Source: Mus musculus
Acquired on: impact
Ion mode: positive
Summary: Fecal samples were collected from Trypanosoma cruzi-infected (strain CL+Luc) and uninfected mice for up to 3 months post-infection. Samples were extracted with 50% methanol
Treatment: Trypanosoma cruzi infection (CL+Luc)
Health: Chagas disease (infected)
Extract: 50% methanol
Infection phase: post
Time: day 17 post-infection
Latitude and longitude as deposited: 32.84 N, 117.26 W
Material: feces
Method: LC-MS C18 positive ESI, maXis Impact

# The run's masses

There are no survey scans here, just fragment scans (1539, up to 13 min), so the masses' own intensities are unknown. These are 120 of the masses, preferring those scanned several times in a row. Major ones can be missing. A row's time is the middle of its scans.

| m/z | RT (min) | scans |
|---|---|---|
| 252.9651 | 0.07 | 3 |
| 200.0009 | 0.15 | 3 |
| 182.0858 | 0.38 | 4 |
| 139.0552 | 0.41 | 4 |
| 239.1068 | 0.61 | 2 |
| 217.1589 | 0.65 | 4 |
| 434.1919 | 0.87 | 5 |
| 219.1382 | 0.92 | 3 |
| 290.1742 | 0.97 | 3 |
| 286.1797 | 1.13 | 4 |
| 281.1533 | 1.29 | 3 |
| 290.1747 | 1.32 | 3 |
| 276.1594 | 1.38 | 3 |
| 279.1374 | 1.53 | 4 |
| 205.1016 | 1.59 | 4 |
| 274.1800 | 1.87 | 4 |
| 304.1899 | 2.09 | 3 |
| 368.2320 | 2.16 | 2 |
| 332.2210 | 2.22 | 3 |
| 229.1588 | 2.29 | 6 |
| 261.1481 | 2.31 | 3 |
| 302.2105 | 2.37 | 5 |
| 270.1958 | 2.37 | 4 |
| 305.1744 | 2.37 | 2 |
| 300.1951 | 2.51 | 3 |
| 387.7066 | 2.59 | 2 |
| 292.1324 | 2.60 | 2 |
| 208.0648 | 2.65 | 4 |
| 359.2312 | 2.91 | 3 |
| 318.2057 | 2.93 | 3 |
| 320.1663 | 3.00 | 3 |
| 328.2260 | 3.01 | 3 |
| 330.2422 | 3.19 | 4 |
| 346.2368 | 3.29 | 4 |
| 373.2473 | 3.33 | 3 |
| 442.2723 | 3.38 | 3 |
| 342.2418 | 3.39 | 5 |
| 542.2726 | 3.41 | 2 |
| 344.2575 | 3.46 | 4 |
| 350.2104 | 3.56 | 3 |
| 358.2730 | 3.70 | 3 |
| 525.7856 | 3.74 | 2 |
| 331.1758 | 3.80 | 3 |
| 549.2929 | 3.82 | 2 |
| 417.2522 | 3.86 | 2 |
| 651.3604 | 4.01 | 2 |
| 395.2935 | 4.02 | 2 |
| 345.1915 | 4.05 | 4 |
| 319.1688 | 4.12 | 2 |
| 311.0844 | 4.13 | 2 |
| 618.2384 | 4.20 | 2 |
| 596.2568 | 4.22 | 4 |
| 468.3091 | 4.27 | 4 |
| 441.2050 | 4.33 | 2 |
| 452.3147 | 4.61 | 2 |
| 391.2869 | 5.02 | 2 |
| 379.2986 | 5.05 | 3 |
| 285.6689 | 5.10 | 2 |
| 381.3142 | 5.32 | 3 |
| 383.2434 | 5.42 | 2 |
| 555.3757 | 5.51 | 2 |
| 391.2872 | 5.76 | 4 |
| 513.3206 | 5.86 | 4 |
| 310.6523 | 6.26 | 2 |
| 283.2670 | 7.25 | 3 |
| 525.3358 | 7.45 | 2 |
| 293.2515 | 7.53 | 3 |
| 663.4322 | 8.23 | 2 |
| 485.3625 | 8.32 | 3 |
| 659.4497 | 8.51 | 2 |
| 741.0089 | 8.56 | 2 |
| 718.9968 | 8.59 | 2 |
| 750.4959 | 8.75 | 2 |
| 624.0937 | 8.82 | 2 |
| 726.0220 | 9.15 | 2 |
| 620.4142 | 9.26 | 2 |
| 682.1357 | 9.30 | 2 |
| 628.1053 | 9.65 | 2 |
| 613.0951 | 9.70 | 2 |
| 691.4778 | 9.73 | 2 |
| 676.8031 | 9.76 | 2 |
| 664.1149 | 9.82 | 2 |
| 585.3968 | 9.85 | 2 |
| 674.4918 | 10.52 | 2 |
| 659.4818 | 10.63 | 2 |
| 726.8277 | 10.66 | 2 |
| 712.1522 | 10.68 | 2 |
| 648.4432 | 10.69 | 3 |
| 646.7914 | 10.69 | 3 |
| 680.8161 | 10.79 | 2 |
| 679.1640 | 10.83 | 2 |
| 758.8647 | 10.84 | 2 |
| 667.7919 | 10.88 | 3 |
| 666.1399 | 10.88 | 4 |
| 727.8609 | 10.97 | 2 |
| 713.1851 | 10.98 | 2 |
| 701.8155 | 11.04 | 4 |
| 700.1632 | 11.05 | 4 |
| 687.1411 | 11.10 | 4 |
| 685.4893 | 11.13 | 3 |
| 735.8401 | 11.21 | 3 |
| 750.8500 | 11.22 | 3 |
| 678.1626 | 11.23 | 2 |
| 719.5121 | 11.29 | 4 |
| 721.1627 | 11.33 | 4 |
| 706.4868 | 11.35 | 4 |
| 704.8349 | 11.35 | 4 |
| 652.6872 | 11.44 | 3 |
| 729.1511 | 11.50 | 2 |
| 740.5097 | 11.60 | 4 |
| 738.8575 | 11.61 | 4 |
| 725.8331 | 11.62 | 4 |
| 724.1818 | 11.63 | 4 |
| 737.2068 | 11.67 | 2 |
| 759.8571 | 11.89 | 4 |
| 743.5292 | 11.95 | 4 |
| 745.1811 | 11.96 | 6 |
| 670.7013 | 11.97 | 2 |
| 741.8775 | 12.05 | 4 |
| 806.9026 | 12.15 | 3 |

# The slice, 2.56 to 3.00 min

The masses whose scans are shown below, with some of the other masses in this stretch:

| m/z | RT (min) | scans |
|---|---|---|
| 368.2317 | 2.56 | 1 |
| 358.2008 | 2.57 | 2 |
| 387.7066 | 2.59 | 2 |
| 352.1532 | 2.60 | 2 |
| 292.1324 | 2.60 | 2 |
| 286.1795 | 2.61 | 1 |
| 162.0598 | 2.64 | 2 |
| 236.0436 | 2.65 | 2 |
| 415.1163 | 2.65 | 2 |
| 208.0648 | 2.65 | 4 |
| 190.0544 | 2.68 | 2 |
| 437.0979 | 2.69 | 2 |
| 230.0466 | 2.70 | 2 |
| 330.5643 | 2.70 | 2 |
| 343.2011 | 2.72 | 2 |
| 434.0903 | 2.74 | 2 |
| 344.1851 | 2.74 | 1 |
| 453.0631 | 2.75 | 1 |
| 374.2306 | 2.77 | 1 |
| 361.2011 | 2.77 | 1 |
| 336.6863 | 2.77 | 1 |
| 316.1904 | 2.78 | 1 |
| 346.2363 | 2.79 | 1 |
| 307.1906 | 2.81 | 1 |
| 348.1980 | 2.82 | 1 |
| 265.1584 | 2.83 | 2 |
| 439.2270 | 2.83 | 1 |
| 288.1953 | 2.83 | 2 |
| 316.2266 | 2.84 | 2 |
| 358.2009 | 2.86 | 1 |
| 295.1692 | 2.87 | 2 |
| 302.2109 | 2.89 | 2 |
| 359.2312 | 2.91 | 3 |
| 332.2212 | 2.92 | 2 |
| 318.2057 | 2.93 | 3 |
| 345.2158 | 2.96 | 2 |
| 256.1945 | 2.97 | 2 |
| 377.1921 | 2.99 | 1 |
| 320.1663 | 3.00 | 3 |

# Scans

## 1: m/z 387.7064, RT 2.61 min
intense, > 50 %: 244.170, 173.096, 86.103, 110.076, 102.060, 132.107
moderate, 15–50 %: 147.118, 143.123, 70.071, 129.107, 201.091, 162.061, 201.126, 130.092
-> Small ions: 147.118 C11H15+. No formula scored well. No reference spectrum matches.

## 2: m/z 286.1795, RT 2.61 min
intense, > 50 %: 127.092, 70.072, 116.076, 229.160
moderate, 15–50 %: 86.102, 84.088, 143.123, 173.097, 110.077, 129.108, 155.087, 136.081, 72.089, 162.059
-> Ion formula probably C13H24N3O4+. This scan alone may not settle the call. Some main peaks are unassigned, so the spectrum may be mixed.

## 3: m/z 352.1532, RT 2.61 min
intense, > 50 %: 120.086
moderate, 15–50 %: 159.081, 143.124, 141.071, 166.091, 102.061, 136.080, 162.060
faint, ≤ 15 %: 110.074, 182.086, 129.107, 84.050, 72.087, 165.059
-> C16H22N3O6+; most likely C16H21N3O6 as [M+H]+. No structure assigned.

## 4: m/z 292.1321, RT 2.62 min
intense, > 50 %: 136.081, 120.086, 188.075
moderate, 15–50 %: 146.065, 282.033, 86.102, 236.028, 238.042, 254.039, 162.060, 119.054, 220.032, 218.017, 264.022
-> Ion formula probably C14H18N3O4+. This scan alone may not settle the call. Some main peaks are unassigned, so the spectrum may be mixed.

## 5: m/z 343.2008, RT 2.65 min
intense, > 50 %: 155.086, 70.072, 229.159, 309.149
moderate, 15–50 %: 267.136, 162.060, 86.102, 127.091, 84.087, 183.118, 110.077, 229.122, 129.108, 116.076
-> Ion formula probably C15H27N4O5+. This scan alone may not settle the call. Some main peaks are unassigned, so the spectrum may be mixed.

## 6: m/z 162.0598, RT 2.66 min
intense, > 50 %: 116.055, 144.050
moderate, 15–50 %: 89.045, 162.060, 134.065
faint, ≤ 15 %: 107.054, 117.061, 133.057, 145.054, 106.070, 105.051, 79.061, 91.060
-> C6H12NO2S+; most likely C6H11NO2S as [M+H]+. No structure assigned. This scan alone may not settle the call. Confidence 0.71.
Assigned peaks:
106.070 = C4H12NS+ loss of C2O2
107.054 = C4H11OS+ loss of C2HNO
116.055 = C5H10NS+ loss of CH2O2
134.065 = C5H12NOS+ loss of CO
144.050 = C6H10NOS+ loss of H2O
162.060 = C6H12NO2S+ (precursor)

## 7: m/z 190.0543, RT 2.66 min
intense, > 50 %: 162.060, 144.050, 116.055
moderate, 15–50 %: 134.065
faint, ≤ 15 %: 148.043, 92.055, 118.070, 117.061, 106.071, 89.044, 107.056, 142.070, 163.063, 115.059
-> Likely metal adduct ion. Confidence 0.68.

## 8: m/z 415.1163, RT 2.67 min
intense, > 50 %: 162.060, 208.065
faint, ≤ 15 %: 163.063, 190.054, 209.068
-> Ion formula C20H19N2O8+; adduct and structure open.

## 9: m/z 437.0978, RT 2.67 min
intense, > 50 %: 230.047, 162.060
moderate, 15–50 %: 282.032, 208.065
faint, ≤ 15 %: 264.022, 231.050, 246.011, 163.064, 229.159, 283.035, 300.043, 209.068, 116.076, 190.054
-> Ion formula probably C20H18N2NaO8+. Confidence 0.87.
Assigned peaks:
230.047 = C12H8NO4+

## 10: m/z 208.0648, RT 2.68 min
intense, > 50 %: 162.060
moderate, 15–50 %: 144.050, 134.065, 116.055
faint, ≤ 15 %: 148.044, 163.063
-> Ion formula C7H14NO4S+; adduct and structure open. Confidence 0.92. Likely class: Carboxylic acids and derivatives.
Assigned peaks:
116.055 = C5H10NS+ loss of C2H4O4
134.065 = C5H12NOS+ loss of C2H2O3
144.050 = C6H10NOS+ loss of CH2O2 + H2O
148.044 = C5H10NO2S+ loss of C2H4O2
162.060 = C6H12NO2S+ loss of CH2O2

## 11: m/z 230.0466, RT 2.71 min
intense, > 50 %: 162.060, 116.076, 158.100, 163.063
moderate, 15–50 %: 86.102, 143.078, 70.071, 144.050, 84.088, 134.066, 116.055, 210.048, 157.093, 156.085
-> Ion formula probably C7H13NNaO4S+. Another ion of the same compound would help confirm this. Some main peaks are unassigned, so the spectrum may be mixed.

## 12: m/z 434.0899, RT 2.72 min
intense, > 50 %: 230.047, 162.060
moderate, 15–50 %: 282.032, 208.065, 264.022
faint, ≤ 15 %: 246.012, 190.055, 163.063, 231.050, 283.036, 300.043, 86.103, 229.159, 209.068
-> Tentative formulas, best first: C15H20N3O10S+ 0.14. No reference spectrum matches.

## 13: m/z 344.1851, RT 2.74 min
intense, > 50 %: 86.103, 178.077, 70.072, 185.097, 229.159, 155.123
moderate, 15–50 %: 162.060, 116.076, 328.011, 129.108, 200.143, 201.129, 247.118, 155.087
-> Small ions: 155.087 C12H11+. No formula scored well. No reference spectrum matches.

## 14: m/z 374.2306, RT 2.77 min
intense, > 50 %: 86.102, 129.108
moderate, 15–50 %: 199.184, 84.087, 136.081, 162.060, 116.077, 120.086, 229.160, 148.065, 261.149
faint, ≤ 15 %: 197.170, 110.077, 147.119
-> Ion formula probably C17H32N3O6+. This scan alone may not settle the call. Some main peaks are unassigned, so the spectrum may be mixed.

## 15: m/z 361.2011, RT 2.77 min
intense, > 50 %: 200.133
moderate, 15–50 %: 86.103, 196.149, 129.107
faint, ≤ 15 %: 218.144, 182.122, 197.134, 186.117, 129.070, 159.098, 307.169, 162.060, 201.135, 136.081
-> Ion formula probably C16H29N2O7+. This scan alone may not settle the call. Confidence 0.82.
Assigned peaks:
129.070 = C10H9+
197.134 = C15H17+
307.169 = C16H23N2O4+ loss of 3 H2O

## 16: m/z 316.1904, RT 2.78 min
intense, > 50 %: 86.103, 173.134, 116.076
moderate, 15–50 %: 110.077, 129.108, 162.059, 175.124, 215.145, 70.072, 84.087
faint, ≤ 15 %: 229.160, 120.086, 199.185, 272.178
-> Small ions: 173.134 C13H17+. No formula scored well. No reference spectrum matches.

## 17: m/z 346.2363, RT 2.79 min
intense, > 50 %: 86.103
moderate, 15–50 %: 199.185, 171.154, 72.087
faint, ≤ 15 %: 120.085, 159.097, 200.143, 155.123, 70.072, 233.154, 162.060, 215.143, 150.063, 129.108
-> Ion formula probably C16H32N3O5+. This scan alone may not settle the call. Some main peaks are unassigned, so the spectrum may be mixed.

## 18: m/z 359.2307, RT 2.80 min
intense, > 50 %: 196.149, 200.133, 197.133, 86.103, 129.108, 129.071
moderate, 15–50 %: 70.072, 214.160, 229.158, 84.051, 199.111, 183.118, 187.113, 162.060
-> Ion formula probably C16H31N4O5+. This scan alone may not settle the call. Some main peaks are unassigned, so the spectrum may be mixed.

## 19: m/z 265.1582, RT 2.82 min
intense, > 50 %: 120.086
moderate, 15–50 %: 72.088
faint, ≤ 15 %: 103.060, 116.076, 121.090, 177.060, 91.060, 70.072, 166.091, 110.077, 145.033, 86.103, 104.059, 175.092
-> C14H21N2O3+; most likely C14H20N2O3 as [M+H]+. No structure assigned. Some main peaks are unassigned, so the spectrum may be mixed.

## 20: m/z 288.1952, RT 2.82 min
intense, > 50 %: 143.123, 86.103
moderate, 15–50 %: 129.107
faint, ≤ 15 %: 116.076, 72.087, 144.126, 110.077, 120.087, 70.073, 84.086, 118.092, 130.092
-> Ion formula probably C13H26N3O4+. This scan alone may not settle the call. Some main peaks are unassigned, so the spectrum may be mixed.

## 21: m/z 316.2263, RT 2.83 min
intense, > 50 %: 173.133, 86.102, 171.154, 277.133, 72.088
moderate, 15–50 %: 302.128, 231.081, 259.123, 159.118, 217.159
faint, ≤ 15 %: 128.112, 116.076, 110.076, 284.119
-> Ion formula probably C15H30N3O4+. This scan alone may not settle the call. Some main peaks are unassigned, so the spectrum may be mixed.

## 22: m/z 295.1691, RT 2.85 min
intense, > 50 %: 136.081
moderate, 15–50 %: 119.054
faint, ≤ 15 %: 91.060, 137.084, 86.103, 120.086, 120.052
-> Ion formula probably C15H23N2O4+. This scan alone may not settle the call. Some main peaks are unassigned, so the spectrum may be mixed.

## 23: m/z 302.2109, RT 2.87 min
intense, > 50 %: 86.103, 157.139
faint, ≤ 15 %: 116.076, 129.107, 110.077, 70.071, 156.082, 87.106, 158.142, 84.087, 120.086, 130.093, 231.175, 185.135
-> Ion formula probably C14H28N3O4+. This scan alone may not settle the call. Some main peaks are unassigned, so the spectrum may be mixed.

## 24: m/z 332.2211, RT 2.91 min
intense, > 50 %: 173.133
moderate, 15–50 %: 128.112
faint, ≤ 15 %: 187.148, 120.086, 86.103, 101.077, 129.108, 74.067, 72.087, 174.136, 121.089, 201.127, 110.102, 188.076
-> C15H30N3O5+; most likely C15H29N3O5 as [M+H]+. No structure assigned. This scan alone may not settle the call. Confidence 0.76.
Assigned peaks:
173.133 = C13H17+
187.148 = C14H19+

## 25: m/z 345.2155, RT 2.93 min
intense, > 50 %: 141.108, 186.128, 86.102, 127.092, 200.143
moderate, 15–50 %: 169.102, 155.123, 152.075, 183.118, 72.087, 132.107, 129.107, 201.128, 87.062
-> Ion formula C15H29N4O5+; adduct and structure open. This scan alone may not settle the call. Some main peaks are unassigned, so the spectrum may be mixed.

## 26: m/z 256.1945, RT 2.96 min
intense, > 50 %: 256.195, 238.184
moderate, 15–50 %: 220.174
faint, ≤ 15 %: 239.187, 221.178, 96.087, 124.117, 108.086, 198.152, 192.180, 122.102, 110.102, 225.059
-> Ion formula probably C14H26NO3+. This scan alone may not settle the call.

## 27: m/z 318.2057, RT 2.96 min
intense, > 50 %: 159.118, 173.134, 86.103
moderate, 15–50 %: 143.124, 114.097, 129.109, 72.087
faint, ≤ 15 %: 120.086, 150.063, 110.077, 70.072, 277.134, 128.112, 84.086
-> Ion formula C14H28N3O5+; adduct and structure open. This scan alone may not settle the call.

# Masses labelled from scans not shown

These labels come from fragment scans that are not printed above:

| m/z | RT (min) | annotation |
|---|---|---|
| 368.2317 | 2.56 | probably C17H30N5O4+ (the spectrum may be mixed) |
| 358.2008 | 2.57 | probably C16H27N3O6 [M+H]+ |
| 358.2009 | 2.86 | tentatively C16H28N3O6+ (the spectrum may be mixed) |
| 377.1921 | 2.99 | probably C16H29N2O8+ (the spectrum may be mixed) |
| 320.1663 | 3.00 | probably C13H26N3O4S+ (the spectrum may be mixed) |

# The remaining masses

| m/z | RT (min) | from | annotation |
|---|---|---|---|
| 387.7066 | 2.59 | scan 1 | no label |
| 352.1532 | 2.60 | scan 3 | probably C16H21N3O6 [M+H]+ |
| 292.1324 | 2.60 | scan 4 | tentatively C14H18N3O4+ (the spectrum may be mixed) |
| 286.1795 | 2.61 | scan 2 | tentatively C13H24N3O4+ (the spectrum may be mixed) |
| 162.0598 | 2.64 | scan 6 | probably C6H11NO2S [M+H]+ |
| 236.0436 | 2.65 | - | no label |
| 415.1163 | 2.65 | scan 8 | probably C20H19N2O8+ |
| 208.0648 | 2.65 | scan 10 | C7H14NO4S+ |
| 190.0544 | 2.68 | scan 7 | probably a metal adduct ion |
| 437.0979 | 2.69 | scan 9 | tentatively C20H18N2NaO8+ |
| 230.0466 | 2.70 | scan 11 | tentatively C7H13NNaO4S+ (the spectrum may be mixed) |
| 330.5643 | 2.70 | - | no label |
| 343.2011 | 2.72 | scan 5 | tentatively C15H27N4O5+ (the spectrum may be mixed) |
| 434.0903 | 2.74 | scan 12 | no label |
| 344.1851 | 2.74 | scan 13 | no label |
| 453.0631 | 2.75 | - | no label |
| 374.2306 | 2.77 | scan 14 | tentatively C17H32N3O6+ (the spectrum may be mixed) |
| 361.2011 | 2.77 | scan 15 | tentatively C16H29N2O7+ |
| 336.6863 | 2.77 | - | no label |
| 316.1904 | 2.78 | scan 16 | no label |
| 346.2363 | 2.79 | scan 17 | tentatively C16H32N3O5+ (the spectrum may be mixed) |
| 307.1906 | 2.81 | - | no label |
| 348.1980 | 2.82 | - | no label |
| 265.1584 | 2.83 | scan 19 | probably C14H20N2O3 [M+H]+ (the spectrum may be mixed) |
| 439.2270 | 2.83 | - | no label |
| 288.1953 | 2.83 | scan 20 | tentatively C13H26N3O4+ (the spectrum may be mixed) |
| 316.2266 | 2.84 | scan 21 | tentatively C15H30N3O4+ (the spectrum may be mixed) |
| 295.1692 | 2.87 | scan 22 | tentatively C15H23N2O4+ (the spectrum may be mixed) |
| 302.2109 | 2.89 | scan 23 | tentatively C14H28N3O4+ (the spectrum may be mixed) |
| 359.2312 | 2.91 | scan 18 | tentatively C16H31N4O5+ (the spectrum may be mixed) |
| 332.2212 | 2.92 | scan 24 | probably C15H29N3O5 [M+H]+ |
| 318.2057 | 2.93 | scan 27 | probably C14H28N3O5+ |
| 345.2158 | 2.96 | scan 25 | probably C15H29N4O5+ (the spectrum may be mixed) |
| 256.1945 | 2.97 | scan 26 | tentatively C14H26NO3+ |